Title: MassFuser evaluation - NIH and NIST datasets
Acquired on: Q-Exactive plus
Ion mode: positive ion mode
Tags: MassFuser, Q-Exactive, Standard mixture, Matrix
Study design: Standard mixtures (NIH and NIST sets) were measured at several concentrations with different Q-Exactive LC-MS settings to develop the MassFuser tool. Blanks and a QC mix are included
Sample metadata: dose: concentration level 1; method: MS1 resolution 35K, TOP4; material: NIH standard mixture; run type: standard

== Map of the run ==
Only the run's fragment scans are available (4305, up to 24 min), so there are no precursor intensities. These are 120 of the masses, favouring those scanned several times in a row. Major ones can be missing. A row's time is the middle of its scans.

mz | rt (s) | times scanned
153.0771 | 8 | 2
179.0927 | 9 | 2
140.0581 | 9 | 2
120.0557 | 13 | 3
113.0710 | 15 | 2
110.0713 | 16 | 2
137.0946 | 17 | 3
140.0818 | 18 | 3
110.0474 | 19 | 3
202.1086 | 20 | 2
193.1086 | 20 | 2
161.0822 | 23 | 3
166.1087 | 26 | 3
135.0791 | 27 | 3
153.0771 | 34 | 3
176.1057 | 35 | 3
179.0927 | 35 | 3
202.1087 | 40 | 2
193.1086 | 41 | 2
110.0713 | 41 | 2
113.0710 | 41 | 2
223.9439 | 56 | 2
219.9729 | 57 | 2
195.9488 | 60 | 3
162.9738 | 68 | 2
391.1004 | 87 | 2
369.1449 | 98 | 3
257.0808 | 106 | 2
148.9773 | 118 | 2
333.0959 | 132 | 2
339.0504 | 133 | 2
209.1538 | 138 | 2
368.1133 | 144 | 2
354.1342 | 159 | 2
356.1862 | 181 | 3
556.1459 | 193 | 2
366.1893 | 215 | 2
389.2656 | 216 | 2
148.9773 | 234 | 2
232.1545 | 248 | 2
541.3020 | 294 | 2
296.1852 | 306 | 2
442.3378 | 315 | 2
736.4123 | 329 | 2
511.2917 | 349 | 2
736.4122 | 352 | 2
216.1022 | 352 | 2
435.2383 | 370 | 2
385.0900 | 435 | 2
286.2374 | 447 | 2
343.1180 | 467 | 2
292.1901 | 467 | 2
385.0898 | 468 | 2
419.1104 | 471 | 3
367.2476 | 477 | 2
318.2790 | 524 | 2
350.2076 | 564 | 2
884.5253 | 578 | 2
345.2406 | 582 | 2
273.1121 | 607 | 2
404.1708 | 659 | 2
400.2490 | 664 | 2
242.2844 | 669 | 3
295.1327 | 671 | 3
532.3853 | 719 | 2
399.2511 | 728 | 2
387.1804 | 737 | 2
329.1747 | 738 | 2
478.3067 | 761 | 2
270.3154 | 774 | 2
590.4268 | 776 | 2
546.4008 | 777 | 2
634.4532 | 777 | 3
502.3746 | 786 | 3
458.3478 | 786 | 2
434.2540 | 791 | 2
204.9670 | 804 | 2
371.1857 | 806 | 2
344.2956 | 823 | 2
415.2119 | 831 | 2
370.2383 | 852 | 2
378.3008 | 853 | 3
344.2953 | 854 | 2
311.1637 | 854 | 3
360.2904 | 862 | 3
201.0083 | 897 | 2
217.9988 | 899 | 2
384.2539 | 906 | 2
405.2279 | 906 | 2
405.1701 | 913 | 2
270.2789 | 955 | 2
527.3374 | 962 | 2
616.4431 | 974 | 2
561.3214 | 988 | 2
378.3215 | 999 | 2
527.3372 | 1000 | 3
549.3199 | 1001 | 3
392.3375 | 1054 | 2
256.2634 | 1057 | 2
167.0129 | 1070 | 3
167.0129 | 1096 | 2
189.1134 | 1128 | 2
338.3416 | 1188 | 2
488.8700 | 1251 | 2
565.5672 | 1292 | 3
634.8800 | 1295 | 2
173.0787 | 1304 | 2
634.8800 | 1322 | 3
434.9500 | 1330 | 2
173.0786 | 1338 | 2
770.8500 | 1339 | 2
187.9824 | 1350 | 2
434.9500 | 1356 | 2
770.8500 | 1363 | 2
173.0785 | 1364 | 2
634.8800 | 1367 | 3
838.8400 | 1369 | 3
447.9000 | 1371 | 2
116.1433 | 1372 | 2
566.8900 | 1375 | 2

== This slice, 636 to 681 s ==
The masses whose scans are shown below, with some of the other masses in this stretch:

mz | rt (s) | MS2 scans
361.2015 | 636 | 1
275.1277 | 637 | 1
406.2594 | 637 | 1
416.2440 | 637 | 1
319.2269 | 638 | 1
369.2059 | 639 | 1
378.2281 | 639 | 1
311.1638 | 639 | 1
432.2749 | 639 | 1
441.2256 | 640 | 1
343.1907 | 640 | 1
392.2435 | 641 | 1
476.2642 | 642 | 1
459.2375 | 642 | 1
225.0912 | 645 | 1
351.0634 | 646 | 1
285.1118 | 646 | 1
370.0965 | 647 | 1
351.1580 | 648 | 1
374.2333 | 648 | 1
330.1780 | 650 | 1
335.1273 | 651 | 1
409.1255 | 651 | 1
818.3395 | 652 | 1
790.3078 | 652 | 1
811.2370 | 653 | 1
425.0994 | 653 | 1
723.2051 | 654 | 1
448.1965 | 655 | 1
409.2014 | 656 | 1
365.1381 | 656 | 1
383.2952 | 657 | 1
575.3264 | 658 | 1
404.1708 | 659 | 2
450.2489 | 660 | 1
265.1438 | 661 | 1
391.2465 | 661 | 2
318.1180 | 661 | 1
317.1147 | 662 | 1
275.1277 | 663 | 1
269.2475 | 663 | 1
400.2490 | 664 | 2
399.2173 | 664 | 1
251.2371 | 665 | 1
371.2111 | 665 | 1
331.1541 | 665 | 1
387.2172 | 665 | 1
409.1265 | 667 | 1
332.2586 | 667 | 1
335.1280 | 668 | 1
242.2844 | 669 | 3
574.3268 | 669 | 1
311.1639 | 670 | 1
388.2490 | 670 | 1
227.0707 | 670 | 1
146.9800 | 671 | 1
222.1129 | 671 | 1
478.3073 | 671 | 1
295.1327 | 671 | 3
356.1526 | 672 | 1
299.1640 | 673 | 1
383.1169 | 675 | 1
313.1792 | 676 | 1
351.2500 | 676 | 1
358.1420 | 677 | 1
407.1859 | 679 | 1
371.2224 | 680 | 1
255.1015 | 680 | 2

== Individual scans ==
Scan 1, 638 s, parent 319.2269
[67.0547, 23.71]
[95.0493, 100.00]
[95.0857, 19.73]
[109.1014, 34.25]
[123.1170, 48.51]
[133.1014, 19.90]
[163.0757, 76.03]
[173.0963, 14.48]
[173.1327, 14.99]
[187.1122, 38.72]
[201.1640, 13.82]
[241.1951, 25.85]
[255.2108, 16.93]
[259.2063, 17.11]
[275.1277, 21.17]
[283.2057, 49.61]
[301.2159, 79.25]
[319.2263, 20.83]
The ion is C20H31O3+. Confidence 1.00.
Peak formulas, by exact mass: 67.0547 C5H7+ | 95.0493 C6H7O+ | 95.0857 C7H11+ | 109.1014 C8H13+ | 123.1170 C9H15+ (loss of C11H16O3) | 133.1014 C10H13+ (loss of C10H18O3) | 163.0757 C10H11O2+ (loss of C10H20O) | 173.0963 C12H13O+ (loss of C8H18O2) | 173.1327 C13H17+ (loss of C7H14O3) | 187.1122 C13H15O+ (loss of C7H16O2) | 201.1640 C15H21+ (loss of C5H10O3) | 241.1951 C18H25+ (loss of C2H6O3) | 255.2108 C19H27+ (loss of CH2O2 + H2O) | 259.2063 C18H27O+ (loss of C2H4O2) | 283.2057 C20H27O+ (loss of 2 H2O) | 301.2159 C20H29O2+ (loss of H2O) | 319.2263 precursor
Candidates for C20H30O3 [M+H]+, with the chance of each: Prehispanolone, CC1C(=O)CC2C(C)(C)CCCC2(C)C12CCC1(C=COC1)O2 (14%) | none of these (86%)

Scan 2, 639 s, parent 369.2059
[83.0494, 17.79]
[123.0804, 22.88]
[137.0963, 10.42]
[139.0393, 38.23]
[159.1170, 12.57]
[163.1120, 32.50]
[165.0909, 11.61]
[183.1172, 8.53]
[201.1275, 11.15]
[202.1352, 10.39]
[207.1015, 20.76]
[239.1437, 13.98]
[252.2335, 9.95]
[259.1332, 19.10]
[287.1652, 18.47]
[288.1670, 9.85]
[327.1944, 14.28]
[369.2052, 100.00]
The ion is C23H29O4+. Confidence 0.95.
Peak formulas, by exact mass: 83.0494 C5H7O+ | 123.0804 C8H11O+ | 137.0963 C9H13O+ | 139.0393 C7H7O3+ | 159.1170 C12H15+ | 163.1120 C11H15O+ | 165.0909 C10H13O2+ | 183.1172 C14H15+ (loss of C9H14O4) | 201.1275 C14H17O+ (loss of C9H12O3) | 202.1352 C14H18O+• | 207.1015 C12H15O3+ (loss of C11H14O) | 239.1437 C17H19O+ (loss of C6H10O3) | 259.1332 C16H19O3+ (loss of C7H10O) | 287.1652 C18H23O3+ (loss of C5H6O) | 369.2052 precursor

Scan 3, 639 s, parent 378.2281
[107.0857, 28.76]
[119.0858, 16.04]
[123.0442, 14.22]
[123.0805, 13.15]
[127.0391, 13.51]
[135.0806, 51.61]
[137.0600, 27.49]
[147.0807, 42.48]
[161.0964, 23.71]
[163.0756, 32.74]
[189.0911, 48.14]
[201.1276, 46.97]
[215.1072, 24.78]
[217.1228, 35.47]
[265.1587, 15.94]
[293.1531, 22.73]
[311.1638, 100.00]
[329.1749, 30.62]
Likely formula C21H28O5 ([M+NH4]+, ion C21H32NO5+). Confidence 0.98.
Peak formulas, by exact mass: 107.0857 C8H11+ | 119.0858 C9H11+ | 123.0442 C7H7O2+ | 123.0805 C8H11O+ | 127.0391 C6H7O3+ | 135.0806 C9H11O+ | 137.0600 C8H9O2+ | 147.0807 C10H11O+ | 161.0964 C11H13O+ | 163.0756 C10H11O2+ | 189.0911 C12H13O2+ (loss of C9H19NO3) | 201.1276 C14H17O+ (loss of C7H15NO4) | 215.1072 C14H15O2+ (loss of C7H17NO3) | 217.1228 C14H17O2+ (loss of C7H15NO3) | 265.1587 C19H21O+ | 293.1531 C20H21O2+ | 311.1638 C20H23O3+ | 329.1749 C20H25O4+
Candidates for C21H28O5 [M+NH4]+, with the chance of each: COC1(CC(C)=CCCC(C)=CC2CC(C)=CC(=O)O2)C=C(C)C(=O)O1 (in silico) (8%) | COC1(CC(C)=CCCC(C)=CCC(O)c2ccoc2)C=C(C)C(=O)O1 (in silico) (4%) | none of these (88%)

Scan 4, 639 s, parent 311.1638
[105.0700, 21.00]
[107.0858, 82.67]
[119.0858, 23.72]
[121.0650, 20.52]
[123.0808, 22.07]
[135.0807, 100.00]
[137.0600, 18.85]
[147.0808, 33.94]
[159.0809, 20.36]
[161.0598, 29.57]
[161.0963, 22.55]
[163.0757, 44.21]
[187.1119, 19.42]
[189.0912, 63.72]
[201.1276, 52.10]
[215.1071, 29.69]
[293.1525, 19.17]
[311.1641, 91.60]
The ion is C20H23O3+. Confidence 0.99.
Peak formulas, by exact mass: 105.0700 C8H9+ | 107.0858 C8H11+ | 119.0858 C9H11+ (loss of C11H12O3) | 121.0650 C8H9O+ (loss of C12H14O2) | 123.0808 C8H11O+ (loss of C12H12O2) | 135.0807 C9H11O+ (loss of C11H12O2) | 137.0600 C8H9O2+ (loss of C12H14O) | 147.0808 C10H11O+ (loss of C10H12O2) | 159.0809 C11H11O+ (loss of C9H12O2) | 161.0598 C10H9O2+ (loss of C10H14O) | 161.0963 C11H13O+ (loss of C9H10O2) | 163.0757 C10H11O2+ (loss of C10H12O) | 187.1119 C13H15O+ (loss of C7H8O2) | 189.0912 C12H13O2+ (loss of C8H10O) | 201.1276 C14H17O+ (loss of C6H6O2) | 215.1071 C14H15O2+ (loss of C6H8O) | 311.1641 precursor

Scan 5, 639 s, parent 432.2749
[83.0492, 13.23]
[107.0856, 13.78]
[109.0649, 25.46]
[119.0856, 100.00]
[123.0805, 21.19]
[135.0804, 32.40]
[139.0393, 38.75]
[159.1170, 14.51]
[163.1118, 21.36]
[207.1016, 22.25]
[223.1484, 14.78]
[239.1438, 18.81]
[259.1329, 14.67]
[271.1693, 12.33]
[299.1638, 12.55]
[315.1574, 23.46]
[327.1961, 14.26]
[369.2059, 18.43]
Best ion formula, uncertain: C25H38NO5+. Confidence 0.80.
Peak formulas, by exact mass: 83.0492 C5H7O+ | 107.0856 C8H11+ | 109.0649 C7H9O+ | 119.0856 C9H11+ | 123.0805 C8H11O+ | 135.0804 C9H11O+ | 139.0393 C7H7O3+ | 159.1170 C12H15+ | 163.1118 C11H15O+ | 207.1016 C12H15O3+ | 223.1484 C17H19+ | 239.1438 C17H19O+ (loss of C8H19NO4) | 259.1329 C16H19O3+ (loss of C9H19NO2) | 271.1693 C18H23O2+ (loss of C7H15NO3) | 299.1638 C19H23O3+ (loss of C6H15NO2) | 327.1961 C21H27O3+ (loss of C4H11NO2) | 369.2059 C23H29O4+

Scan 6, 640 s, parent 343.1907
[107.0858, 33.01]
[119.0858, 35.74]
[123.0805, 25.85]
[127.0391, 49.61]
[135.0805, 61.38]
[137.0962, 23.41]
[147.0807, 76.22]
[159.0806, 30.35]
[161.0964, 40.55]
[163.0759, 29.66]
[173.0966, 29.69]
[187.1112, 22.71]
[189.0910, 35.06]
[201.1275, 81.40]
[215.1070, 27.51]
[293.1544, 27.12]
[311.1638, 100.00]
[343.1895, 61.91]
Comes out with scan 3, and the two masses fit one molecule, C21H28O5, as [M+NH4]+ there and [M+H-H2O]+ here. So this ion is probably C21H27O4+.
Peak formulas, by exact mass: 107.0858 C8H11+ | 119.0858 C9H11+ | 123.0805 C8H11O+ | 127.0391 C6H7O3+ | 135.0805 C9H11O+ | 137.0962 C9H13O+ | 147.0807 C10H11O+ (loss of C11H16O3) | 159.0806 C11H11O+ (loss of C10H16O3) | 161.0964 C11H13O+ (loss of C10H14O3) | 163.0759 C10H11O2+ (loss of C11H16O2) | 173.0966 C12H13O+ (loss of C9H14O3) | 187.1112 C13H15O+ (loss of C8H12O3) | 189.0910 C12H13O2+ (loss of C9H14O2) | 201.1275 C14H17O+ (loss of C7H10O3) | 215.1070 C14H15O2+ (loss of C7H12O2) | 293.1544 C20H21O2+ | 311.1638 C20H23O3+ (loss of CH4O) | 343.1895 precursor

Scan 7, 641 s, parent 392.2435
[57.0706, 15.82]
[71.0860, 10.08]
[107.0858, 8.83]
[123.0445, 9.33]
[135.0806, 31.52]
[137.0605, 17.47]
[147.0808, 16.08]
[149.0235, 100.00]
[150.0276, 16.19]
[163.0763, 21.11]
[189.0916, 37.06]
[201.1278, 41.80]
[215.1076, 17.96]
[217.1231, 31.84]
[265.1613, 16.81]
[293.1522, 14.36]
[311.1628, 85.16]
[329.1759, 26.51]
Likely formula C22H30O5 ([M+NH4]+, ion C22H34NO5+). Confidence 0.96.
Peak formulas, by exact mass: 57.0706 C4H9+ | 71.0860 C5H11+ | 107.0858 C8H11+ | 123.0445 C7H7O2+ | 135.0806 C9H11O+ | 137.0605 C8H9O2+ | 147.0808 C10H11O+ | 149.0235 C8H5O3+ | 163.0763 C10H11O2+ | 189.0916 C12H13O2+ | 201.1278 C14H17O+ (loss of C8H17NO4) | 215.1076 C14H15O2+ (loss of C8H19NO3) | 217.1231 C14H17O2+ (loss of C8H17NO3) | 329.1759 C20H25O4+

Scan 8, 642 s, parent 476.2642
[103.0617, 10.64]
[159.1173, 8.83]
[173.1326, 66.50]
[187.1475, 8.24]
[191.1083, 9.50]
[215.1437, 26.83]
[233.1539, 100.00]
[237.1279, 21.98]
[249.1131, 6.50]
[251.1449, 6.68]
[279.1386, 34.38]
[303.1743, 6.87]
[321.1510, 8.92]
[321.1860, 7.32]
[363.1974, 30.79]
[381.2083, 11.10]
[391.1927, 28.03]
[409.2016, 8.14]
Likely formula C26H34O7 ([M+NH4]+, ion C26H38NO7+). Confidence 0.95.
Peak formulas, by exact mass: 159.1173 C12H15+ | 173.1326 C13H17+ | 187.1475 C14H19+ | 215.1437 C15H19O+ | 233.1539 C15H21O2+ | 237.1279 C17H17O+ | 249.1131 C14H17O4+ | 409.2016 C25H29O5+

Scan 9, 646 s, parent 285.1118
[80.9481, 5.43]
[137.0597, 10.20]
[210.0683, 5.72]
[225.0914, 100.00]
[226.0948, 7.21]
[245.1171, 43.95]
Best ion formula, uncertain: C17H17O4+. Confidence 0.80.
Peak formulas, by exact mass: 137.0597 C8H9O2+ (loss of C9H8O2) | 225.0914 C15H13O2+ (loss of C2H4O2)

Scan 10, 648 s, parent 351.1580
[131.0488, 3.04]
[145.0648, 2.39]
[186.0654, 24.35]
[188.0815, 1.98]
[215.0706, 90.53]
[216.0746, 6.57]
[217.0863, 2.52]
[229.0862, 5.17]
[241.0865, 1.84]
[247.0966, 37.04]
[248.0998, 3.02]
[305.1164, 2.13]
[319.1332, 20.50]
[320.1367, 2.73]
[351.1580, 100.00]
The ion is C22H23O4+. Confidence 0.99.
Peak formulas, by exact mass: 215.0706 C13H11O3+ (loss of C9H12O) | 229.0862 C14H13O3+ (loss of C8H10O) | 247.0966 C14H15O4+ (loss of C8H8) | 319.1332 C21H19O3+ (loss of CH4O) | 351.1580 precursor

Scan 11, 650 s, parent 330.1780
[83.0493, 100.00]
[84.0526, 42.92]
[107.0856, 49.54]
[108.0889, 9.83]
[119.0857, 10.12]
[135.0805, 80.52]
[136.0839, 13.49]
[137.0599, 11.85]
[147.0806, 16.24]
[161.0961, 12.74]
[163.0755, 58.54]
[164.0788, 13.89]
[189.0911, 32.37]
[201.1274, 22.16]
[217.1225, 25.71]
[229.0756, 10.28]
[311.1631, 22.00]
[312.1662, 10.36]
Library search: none. No confident formula. Low-mass fragments fit 135.0805 C9H11O+, 119.0857 C9H11+, 107.0856 C8H11+, 83.0493 C5H7O+.

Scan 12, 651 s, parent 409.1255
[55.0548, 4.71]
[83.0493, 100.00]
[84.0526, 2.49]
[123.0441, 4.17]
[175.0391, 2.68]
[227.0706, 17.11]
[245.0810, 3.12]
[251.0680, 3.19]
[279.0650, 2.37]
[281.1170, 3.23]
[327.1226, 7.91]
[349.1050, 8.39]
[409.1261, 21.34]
The ion is C21H22NaO7+. Confidence 1.00.
Peak formulas, by exact mass: 55.0548 C4H7+ | 83.0493 C5H7O+ | 123.0441 C7H7O2+ | 227.0706 C14H11O3+ (loss of C7H11NaO4) | 327.1226 C19H19O5+ (loss of C2H3NaO2) | 349.1050 C19H18NaO5+ (loss of C2H4O2) | 409.1261 precursor

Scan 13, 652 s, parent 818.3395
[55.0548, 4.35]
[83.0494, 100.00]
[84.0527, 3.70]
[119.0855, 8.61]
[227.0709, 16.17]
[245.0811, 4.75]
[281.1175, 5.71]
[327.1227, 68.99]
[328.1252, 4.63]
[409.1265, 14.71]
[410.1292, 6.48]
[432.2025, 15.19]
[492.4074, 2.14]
Likely formula C22H24O7 ([2M+NH4]+, ion C44H52NO14+). Confidence 0.92. Likely class: Coumarins and derivatives. This ion alone may not settle the call.
Peak formulas, by exact mass: 55.0548 C4H7+ | 83.0494 C5H7O+ | 119.0855 C9H11+ | 227.0709 C14H11O3+ | 245.0811 C14H13O4+ | 281.1175 C18H17O3+ | 327.1227 C19H19O5+ | 432.2025 C23H30NO7+

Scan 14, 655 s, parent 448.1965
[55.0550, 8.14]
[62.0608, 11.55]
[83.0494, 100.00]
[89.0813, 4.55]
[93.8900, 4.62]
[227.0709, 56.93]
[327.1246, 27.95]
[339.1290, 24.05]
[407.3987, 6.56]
The ion is C23H30NO8+. Confidence 0.98.
Peak formulas, by exact mass: 55.0550 C4H7+ | 83.0494 C5H7O+ | 227.0709 C14H11O3+ | 327.1246 C22H17NO2+•

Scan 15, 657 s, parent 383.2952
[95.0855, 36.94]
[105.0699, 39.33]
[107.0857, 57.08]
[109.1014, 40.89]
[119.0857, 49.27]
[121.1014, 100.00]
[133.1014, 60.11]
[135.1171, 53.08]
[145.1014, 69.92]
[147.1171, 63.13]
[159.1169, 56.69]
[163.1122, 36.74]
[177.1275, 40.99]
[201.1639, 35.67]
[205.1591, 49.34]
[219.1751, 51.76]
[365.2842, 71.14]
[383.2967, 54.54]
The ion is C26H39O2+. Confidence 0.96.
Peak formulas, by exact mass: 95.0855 C7H11+ | 105.0699 C8H9+ | 107.0857 C8H11+ | 109.1014 C8H13+ | 119.0857 C9H11+ | 121.1014 C9H13+ | 133.1014 C10H13+ | 135.1171 C10H15+ | 145.1014 C11H13+ | 147.1171 C11H15+ | 159.1169 C12H15+ | 163.1122 C11H15O+ | 177.1275 C12H17O+ | 201.1639 C15H21+ (loss of C11H18O2) | 205.1591 C14H21O+ (loss of C12H18O) | 219.1751 C15H23O+ (loss of C11H16O) | 365.2842 C26H37O+ (loss of H2O) | 383.2967 precursor

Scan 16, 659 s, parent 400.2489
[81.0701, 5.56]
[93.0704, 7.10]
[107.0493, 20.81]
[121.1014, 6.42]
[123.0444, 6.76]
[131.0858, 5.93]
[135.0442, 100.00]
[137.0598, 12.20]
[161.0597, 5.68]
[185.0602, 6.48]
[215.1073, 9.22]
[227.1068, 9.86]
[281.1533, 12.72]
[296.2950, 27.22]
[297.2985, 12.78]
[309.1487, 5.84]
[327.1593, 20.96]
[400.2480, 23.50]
The ion is C24H34NO4+. Confidence 0.99.
Peak formulas, by exact mass: 81.0701 C6H9+ | 93.0704 C7H9+ | 107.0493 C7H7O+ | 121.1014 C9H13+ | 123.0444 C7H7O2+ | 131.0858 C10H11+ | 135.0442 C8H7O2+ | 137.0598 C8H9O2+ | 161.0597 C10H9O2+ | 185.0602 C12H9O2+ | 215.1073 C14H15O2+ (loss of C10H19NO2) | 227.1068 C15H15O2+ (loss of C9H19NO2) | 281.1533 C19H21O2+ (loss of C5H13NO2) | 327.1593 C20H23O4+ (loss of C4H11N) | 400.2480 precursor

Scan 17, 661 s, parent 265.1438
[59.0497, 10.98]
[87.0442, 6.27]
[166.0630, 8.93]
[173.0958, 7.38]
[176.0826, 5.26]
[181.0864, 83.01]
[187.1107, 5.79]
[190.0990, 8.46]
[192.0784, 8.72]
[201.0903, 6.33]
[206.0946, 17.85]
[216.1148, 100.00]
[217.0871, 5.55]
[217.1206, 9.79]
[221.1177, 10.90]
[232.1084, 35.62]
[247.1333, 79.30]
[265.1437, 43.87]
The ion is C15H21O4+. Confidence 0.99.
Peak formulas, by exact mass: 59.0497 C3H7O+ | 87.0442 C4H7O2+ (loss of C11H14O2) | 173.0958 C12H13O+ (loss of C3H8O3) | 181.0864 C10H13O3+ (loss of C5H8O) | 201.0903 C13H13O2+ | 206.0946 C12H14O3+• | 216.1148 C14H16O2+• | 217.0871 C13H13O3+ | 221.1177 C13H17O3+ (loss of C2H4O) | 247.1333 C15H19O3+ (loss of H2O) | 265.1437 precursor

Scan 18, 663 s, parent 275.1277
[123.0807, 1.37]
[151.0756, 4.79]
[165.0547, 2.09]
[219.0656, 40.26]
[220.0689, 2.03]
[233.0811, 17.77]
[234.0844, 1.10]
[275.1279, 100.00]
The ion is C16H19O4+. May be an in-source fragment. Confidence 1.00.
Peak formulas, by exact mass: 151.0756 C9H11O2+ (loss of C7H8O2) | 165.0547 C9H9O3+ (loss of C7H10O) | 219.0656 C12H11O4+ (loss of C4H8) | 233.0811 C13H13O4+ (loss of C3H6) | 275.1279 precursor

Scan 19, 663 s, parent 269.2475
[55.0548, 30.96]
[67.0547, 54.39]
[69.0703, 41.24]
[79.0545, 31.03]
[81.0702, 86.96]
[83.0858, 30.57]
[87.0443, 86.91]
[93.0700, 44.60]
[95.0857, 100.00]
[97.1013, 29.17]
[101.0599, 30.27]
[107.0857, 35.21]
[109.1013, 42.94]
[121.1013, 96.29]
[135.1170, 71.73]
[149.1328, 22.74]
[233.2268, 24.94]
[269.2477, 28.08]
The ion is C17H33O2+. Confidence 1.00.
Peak formulas, by exact mass: 55.0548 C4H7+ | 67.0547 C5H7+ | 69.0703 C5H9+ | 79.0545 C6H7+ | 81.0702 C6H9+ (loss of C11H24O2) | 83.0858 C6H11+ (loss of C11H22O2) | 87.0443 C4H7O2+ (loss of C13H26) | 93.0700 C7H9+ | 95.0857 C7H11+ (loss of C10H22O2) | 97.1013 C7H13+ (loss of C10H20O2) | 101.0599 C5H9O2+ (loss of C12H24) | 107.0857 C8H11+ | 109.1013 C8H13+ (loss of C9H20O2) | 121.1013 C9H13+ | 135.1170 C10H15+ | 233.2268 C17H29+ (loss of 2 H2O) | 269.2477 precursor

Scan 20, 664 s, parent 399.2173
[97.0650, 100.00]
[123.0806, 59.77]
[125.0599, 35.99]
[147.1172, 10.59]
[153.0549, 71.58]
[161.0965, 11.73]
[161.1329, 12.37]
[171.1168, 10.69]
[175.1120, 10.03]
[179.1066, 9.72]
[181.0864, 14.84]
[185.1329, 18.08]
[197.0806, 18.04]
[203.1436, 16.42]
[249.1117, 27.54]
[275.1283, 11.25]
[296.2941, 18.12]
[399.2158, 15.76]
The ion is C24H31O5+. Confidence 0.98.
Peak formulas, by exact mass: 97.0650 C6H9O+ | 123.0806 C8H11O+ | 125.0599 C7H9O2+ | 147.1172 C11H15+ | 153.0549 C8H9O3+ | 161.0965 C11H13O+ | 161.1329 C12H17+ | 171.1168 C13H15+ | 175.1120 C12H15O+ | 179.1066 C11H15O2+ | 181.0864 C10H13O3+ | 185.1329 C14H17+ | 197.0806 C10H13O4+ | 203.1436 C14H19O+ (loss of C10H12O4) | 249.1117 C14H17O4+ (loss of C10H14O) | 275.1283 C16H19O4+ (loss of C8H12O) | 399.2158 precursor

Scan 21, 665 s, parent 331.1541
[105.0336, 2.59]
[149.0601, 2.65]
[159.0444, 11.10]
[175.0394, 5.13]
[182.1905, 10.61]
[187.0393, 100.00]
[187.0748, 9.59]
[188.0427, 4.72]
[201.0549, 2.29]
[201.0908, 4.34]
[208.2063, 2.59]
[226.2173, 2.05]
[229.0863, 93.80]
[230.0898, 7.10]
Likely formula C19H22O5 ([M+H]+, ion C19H23O5+). Confidence 0.99. Likely class: Coumarins and derivatives.
Peak formulas, by exact mass: 159.0444 C10H7O2+ (loss of C9H16O3) | 175.0394 C10H7O3+ (loss of C9H16O2) | 187.0393 C11H7O3+ (loss of C8H16O2) | 187.0748 C12H11O2+ (loss of C7H12O3) | 201.0908 C13H13O2+ (loss of C6H10O3) | 229.0863 C14H13O3+ (loss of C5H10O2)
Candidates for C19H22O5 [M+H]+, with the chance of each: columbianetin isovalerate, CC(C)CC(=O)OC(C)(C)C1Cc2c(ccc3ccc(=O)oc23)O1 (22%) | CCC(C)C(=O)OC(C)(C)C1Cc2c(ccc3ccc(=O)oc23)O1 (8%) | none of these (70%)

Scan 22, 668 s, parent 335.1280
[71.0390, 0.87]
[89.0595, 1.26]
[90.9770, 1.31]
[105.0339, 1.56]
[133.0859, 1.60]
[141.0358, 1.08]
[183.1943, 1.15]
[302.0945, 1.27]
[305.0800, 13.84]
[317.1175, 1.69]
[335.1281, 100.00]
The ion is C21H19O4+. Confidence 1.00.
Peak formulas, by exact mass: 105.0339 C7H5O+ | 305.0800 C19H13O4+ (loss of C2H6) | 317.1175 C21H17O3+ (loss of H2O) | 335.1281 precursor

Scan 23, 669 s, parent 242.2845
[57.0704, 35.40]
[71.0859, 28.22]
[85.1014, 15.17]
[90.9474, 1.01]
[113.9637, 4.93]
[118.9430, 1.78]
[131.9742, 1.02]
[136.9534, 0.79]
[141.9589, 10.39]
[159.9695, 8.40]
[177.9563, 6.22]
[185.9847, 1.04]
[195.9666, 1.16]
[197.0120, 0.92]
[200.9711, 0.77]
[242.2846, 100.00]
The ion is C16H36N+. Confidence 1.00. Likely class: Organonitrogen compounds.
Peak formulas, by exact mass: 57.0704 C4H9+ (loss of C12H27N) | 71.0859 C5H11+ (loss of C11H25N) | 85.1014 C6H13+ (loss of C10H23N) | 242.2846 precursor

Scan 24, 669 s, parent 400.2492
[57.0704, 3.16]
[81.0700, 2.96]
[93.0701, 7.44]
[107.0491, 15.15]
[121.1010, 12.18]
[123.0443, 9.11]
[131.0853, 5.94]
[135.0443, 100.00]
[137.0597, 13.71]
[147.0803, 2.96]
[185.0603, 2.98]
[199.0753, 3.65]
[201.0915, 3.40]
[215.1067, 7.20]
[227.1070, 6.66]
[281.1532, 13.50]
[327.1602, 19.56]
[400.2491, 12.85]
The ion is C24H34NO4+. Confidence 0.99.
Peak formulas, by exact mass: 93.0701 C7H9+ | 107.0491 C7H7O+ | 121.1010 C9H13+ | 123.0443 C7H7O2+ | 131.0853 C10H11+ | 135.0443 C8H7O2+ | 137.0597 C8H9O2+ | 215.1067 C14H15O2+ (loss of C10H19NO2) | 227.1070 C15H15O2+ (loss of C9H19NO2) | 281.1532 C19H21O2+ (loss of C5H13NO2) | 327.1602 C20H23O4+ (loss of C4H11N) | 400.2491 precursor

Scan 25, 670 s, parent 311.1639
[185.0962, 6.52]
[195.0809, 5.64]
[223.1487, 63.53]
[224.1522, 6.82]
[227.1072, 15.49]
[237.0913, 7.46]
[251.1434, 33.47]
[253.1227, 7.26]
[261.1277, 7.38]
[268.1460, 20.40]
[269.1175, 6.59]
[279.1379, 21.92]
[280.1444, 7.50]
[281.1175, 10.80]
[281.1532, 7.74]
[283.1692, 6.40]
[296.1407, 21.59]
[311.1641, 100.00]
The ion is C20H23O3+. Confidence 0.99.
Peak formulas, by exact mass: 185.0962 C13H13O+ (loss of C7H10O2) | 195.0809 C14H11O+ (loss of C6H12O2) | 223.1487 C17H19+ (loss of C3H4O3) | 227.1072 C15H15O2+ (loss of C5H8O) | 237.0913 C16H13O2+ (loss of C4H10O) | 251.1434 C18H19O+ (loss of C2H4O2) | 253.1227 C17H17O2+ (loss of C3H6O) | 261.1277 C19H17O+ | 268.1460 C18H20O2+• | 269.1175 C17H17O3+ (loss of C3H6) | 279.1379 C19H19O2+ (loss of CH4O) | 281.1175 C18H17O3+ (loss of C2H6) | 281.1532 C19H21O2+ (loss of CH2O) | 283.1692 C19H23O2+ (loss of CO) | 296.1407 C19H20O3+• | 311.1641 precursor

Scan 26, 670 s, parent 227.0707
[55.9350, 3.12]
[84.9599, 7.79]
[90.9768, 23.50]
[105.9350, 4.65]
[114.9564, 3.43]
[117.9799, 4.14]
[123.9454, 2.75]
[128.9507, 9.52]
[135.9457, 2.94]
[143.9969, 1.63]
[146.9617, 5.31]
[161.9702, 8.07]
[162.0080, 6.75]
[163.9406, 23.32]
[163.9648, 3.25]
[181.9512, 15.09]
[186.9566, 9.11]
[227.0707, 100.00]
Reads as iron adduct ion (FeC8H20O2Na+). Confidence 0.83.

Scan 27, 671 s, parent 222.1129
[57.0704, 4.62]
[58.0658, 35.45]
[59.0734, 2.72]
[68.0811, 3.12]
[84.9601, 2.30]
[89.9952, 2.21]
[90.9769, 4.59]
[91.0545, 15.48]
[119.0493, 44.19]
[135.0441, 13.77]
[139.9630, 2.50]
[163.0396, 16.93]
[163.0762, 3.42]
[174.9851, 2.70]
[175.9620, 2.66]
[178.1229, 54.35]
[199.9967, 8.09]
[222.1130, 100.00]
The ion is C12H16NO3+. Confidence 1.00.
Peak formulas, by exact mass: 57.0704 C4H9+ (loss of C8H7NO3) | 58.0658 C3H8N+ (loss of C9H8O3) | 91.0545 C7H7+ (loss of C5H9NO3) | 119.0493 C8H7O+ (loss of C4H9NO2) | 135.0441 C8H7O2+ (loss of C4H9NO) | 163.0396 C9H7O3+ (loss of C3H9N) | 163.0762 C10H11O2+ (loss of C2H5NO) | 178.1229 C11H16NO+ (loss of CO2) | 222.1130 precursor
Candidates for C12H16NO3 [M]+, with the chance of each: C[N+](C)(C)CC(=O)c1ccc(C(=O)O)cc1 (in silico) (9%) | C[N+](C)(C)C(C(=O)O)C(=O)c1ccccc1 (in silico) (7%) | none of these (84%)

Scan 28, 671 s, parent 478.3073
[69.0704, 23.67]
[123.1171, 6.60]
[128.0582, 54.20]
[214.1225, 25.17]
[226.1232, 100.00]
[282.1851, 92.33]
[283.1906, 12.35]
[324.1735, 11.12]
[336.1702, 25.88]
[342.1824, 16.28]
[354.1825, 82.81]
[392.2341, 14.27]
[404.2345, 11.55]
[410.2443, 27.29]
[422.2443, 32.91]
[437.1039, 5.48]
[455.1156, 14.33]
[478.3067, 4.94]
Likely formula C29H39N3O3 ([M+H]+, ion C29H40N3O3+). Confidence 0.97.
Peak formulas, by exact mass: 69.0704 C5H9+ | 123.1171 C9H15+ | 214.1225 C14H16NO+ | 226.1232 C15H16NO+ | 282.1851 C19H24NO+ (loss of C10H16N2O2) | 324.1735 C21H24O3+• | 336.1702 C20H22N3O2+ (loss of C9H18O) | 342.1824 C19H24N3O3+ (loss of C10H16) | 354.1825 C20H24N3O3+ (loss of C9H16) | 392.2341 C24H30N3O2+ (loss of C5H10O) | 404.2345 C25H30N3O2+ (loss of C4H10O) | 410.2443 C24H32N3O3+ (loss of C5H8) | 422.2443 C25H32N3O3+ (loss of C4H8) | 478.3067 precursor

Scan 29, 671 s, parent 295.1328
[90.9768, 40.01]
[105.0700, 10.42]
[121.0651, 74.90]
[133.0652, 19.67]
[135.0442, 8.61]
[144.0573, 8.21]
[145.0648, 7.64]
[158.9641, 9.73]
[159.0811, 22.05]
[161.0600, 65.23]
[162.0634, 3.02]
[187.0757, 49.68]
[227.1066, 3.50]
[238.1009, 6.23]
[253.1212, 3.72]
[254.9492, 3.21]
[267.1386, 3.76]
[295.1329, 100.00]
C19H18O3, [M+H]+: 1,5-bis(4-methoxyphenyl)penta-1,4-dien-3-one or an isomer (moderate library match). COc1ccc(C=CC(=O)C=Cc2ccc(OC)cc2)cc1.
Peak formulas, by exact mass: 105.0700 C8H9+ (loss of C11H10O3) | 121.0651 C8H9O+ (loss of C11H10O2) | 133.0652 C9H9O+ (loss of C10H10O2) | 135.0442 C8H7O2+ (loss of C11H12O) | 144.0573 C10H8O+• | 145.0648 C10H9O+ (loss of C9H10O2) | 159.0811 C11H11O+ (loss of C8H8O2) | 161.0600 C10H9O2+ (loss of C9H10O) | 187.0757 C12H11O2+ (loss of C7H8O) | 227.1066 C15H15O2+ (loss of C4H4O) | 267.1386 C18H19O2+ (loss of CO) | 295.1329 precursor

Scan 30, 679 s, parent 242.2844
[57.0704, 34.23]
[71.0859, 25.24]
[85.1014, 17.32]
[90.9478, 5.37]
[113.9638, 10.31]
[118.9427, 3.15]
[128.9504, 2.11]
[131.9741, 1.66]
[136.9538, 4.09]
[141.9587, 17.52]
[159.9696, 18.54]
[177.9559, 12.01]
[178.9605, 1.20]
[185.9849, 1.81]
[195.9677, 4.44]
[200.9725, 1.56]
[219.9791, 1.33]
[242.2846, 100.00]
The ion is C16H36N+. Confidence 1.00.
Peak formulas, by exact mass: 57.0704 C4H9+ (loss of C12H27N) | 71.0859 C5H11+ (loss of C11H25N) | 85.1014 C6H13+ (loss of C10H23N) | 242.2846 precursor

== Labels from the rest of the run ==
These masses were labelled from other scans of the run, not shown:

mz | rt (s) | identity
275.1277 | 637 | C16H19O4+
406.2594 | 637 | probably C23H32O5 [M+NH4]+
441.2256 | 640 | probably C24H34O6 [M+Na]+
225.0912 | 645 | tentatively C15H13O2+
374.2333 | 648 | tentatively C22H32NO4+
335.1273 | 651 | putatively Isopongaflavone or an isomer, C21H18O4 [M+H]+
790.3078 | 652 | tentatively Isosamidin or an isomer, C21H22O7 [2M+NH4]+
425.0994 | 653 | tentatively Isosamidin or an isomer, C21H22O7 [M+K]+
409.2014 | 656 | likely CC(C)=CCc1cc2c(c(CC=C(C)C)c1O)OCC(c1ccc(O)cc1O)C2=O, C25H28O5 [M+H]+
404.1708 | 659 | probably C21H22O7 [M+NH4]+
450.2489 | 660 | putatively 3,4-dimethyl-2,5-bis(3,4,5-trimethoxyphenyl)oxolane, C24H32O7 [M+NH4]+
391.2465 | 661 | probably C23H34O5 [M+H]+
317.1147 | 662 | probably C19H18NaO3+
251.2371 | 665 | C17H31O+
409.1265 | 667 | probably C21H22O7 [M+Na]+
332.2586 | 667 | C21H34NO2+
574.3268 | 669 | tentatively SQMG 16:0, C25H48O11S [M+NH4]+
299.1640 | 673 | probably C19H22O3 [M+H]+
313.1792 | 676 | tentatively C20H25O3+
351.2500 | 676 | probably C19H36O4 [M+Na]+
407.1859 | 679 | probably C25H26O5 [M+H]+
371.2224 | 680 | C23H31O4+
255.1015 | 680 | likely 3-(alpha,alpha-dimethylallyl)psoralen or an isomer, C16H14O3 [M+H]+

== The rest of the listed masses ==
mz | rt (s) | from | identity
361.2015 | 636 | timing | probably [M+H]+ of the molecule that gives 378.2281 (C21H28O5)
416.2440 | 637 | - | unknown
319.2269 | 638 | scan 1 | C20H31O3+
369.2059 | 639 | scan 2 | C23H29O4+
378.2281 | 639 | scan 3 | probably C21H28O5 [M+NH4]+
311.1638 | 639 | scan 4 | C20H23O3+
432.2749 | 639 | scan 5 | tentatively C25H38NO5+
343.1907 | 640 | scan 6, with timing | probably [M+H-H2O]+ of the molecule that gives 378.2281 (C21H28O5)
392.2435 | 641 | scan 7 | probably C22H30O5 [M+NH4]+
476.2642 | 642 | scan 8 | probably C26H34O7 [M+NH4]+
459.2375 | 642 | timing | probably [M+H]+ of the molecule that gives 476.2642 (C26H34O7)
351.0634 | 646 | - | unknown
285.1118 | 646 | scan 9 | tentatively C17H17O4+
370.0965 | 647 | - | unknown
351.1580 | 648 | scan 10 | C22H23O4+
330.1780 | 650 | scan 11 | unknown
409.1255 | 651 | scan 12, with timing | probably [M+Na]+ of the molecule that gives 425.0994 (tentatively Isosamidin or an isomer)
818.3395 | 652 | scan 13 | probably C22H24O7 [2M+NH4]+
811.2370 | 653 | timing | probably [2M+K]+ of the molecule that gives 790.3078 (tentatively Isosamidin or an isomer)
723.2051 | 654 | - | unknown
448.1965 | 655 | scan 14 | C23H30NO8+
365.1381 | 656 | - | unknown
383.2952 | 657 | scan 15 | C26H39O2+
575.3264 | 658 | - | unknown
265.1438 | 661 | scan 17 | C15H21O4+
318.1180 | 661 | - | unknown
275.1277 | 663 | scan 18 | C16H19O4+
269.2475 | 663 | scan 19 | C17H33O2+
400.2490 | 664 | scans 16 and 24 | C24H34NO4+
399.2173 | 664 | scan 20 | C24H31O5+
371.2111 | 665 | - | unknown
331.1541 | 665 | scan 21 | probably C19H22O5 [M+H]+
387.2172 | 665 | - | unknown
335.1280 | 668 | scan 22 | C21H19O4+
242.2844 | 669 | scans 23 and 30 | C16H36N+
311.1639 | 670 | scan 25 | C20H23O3+
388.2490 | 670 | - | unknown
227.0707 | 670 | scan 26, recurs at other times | probably an iron adduct ion (perhaps background, or a peak's tail)
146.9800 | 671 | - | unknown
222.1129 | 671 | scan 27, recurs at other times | C12H16NO3+ (perhaps background, or a peak's tail)
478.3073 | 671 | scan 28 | probably C29H39N3O3 [M+H]+
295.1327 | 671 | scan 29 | tentatively 1,5-bis(4-methoxyphenyl)penta-1,4-dien-3-one or an isomer, C19H18O3 [M+H]+
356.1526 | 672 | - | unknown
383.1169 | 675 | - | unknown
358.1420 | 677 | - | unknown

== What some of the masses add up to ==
- At 639 s, 3 masses probably come from one molecule, C21H28O5: 378.2281 [M+NH4]+, 361.2015 [M+H]+ and 343.1907 [M+H-H2O]+.
- At 642 s, 2 masses probably come from one molecule, C26H34O7: 476.2642 [M+NH4]+ and 459.2375 [M+H]+.
- At 652 s, 2 masses probably come from one molecule, tentatively Isosamidin or an isomer (C21H22O7): 790.3078 [2M+NH4]+ and 811.2370 [2M+K]+.
- At 653 s, 2 masses probably come from one molecule, tentatively Isosamidin or an isomer (C21H22O7): 425.0994 [M+K]+ and 409.1255 [M+Na]+.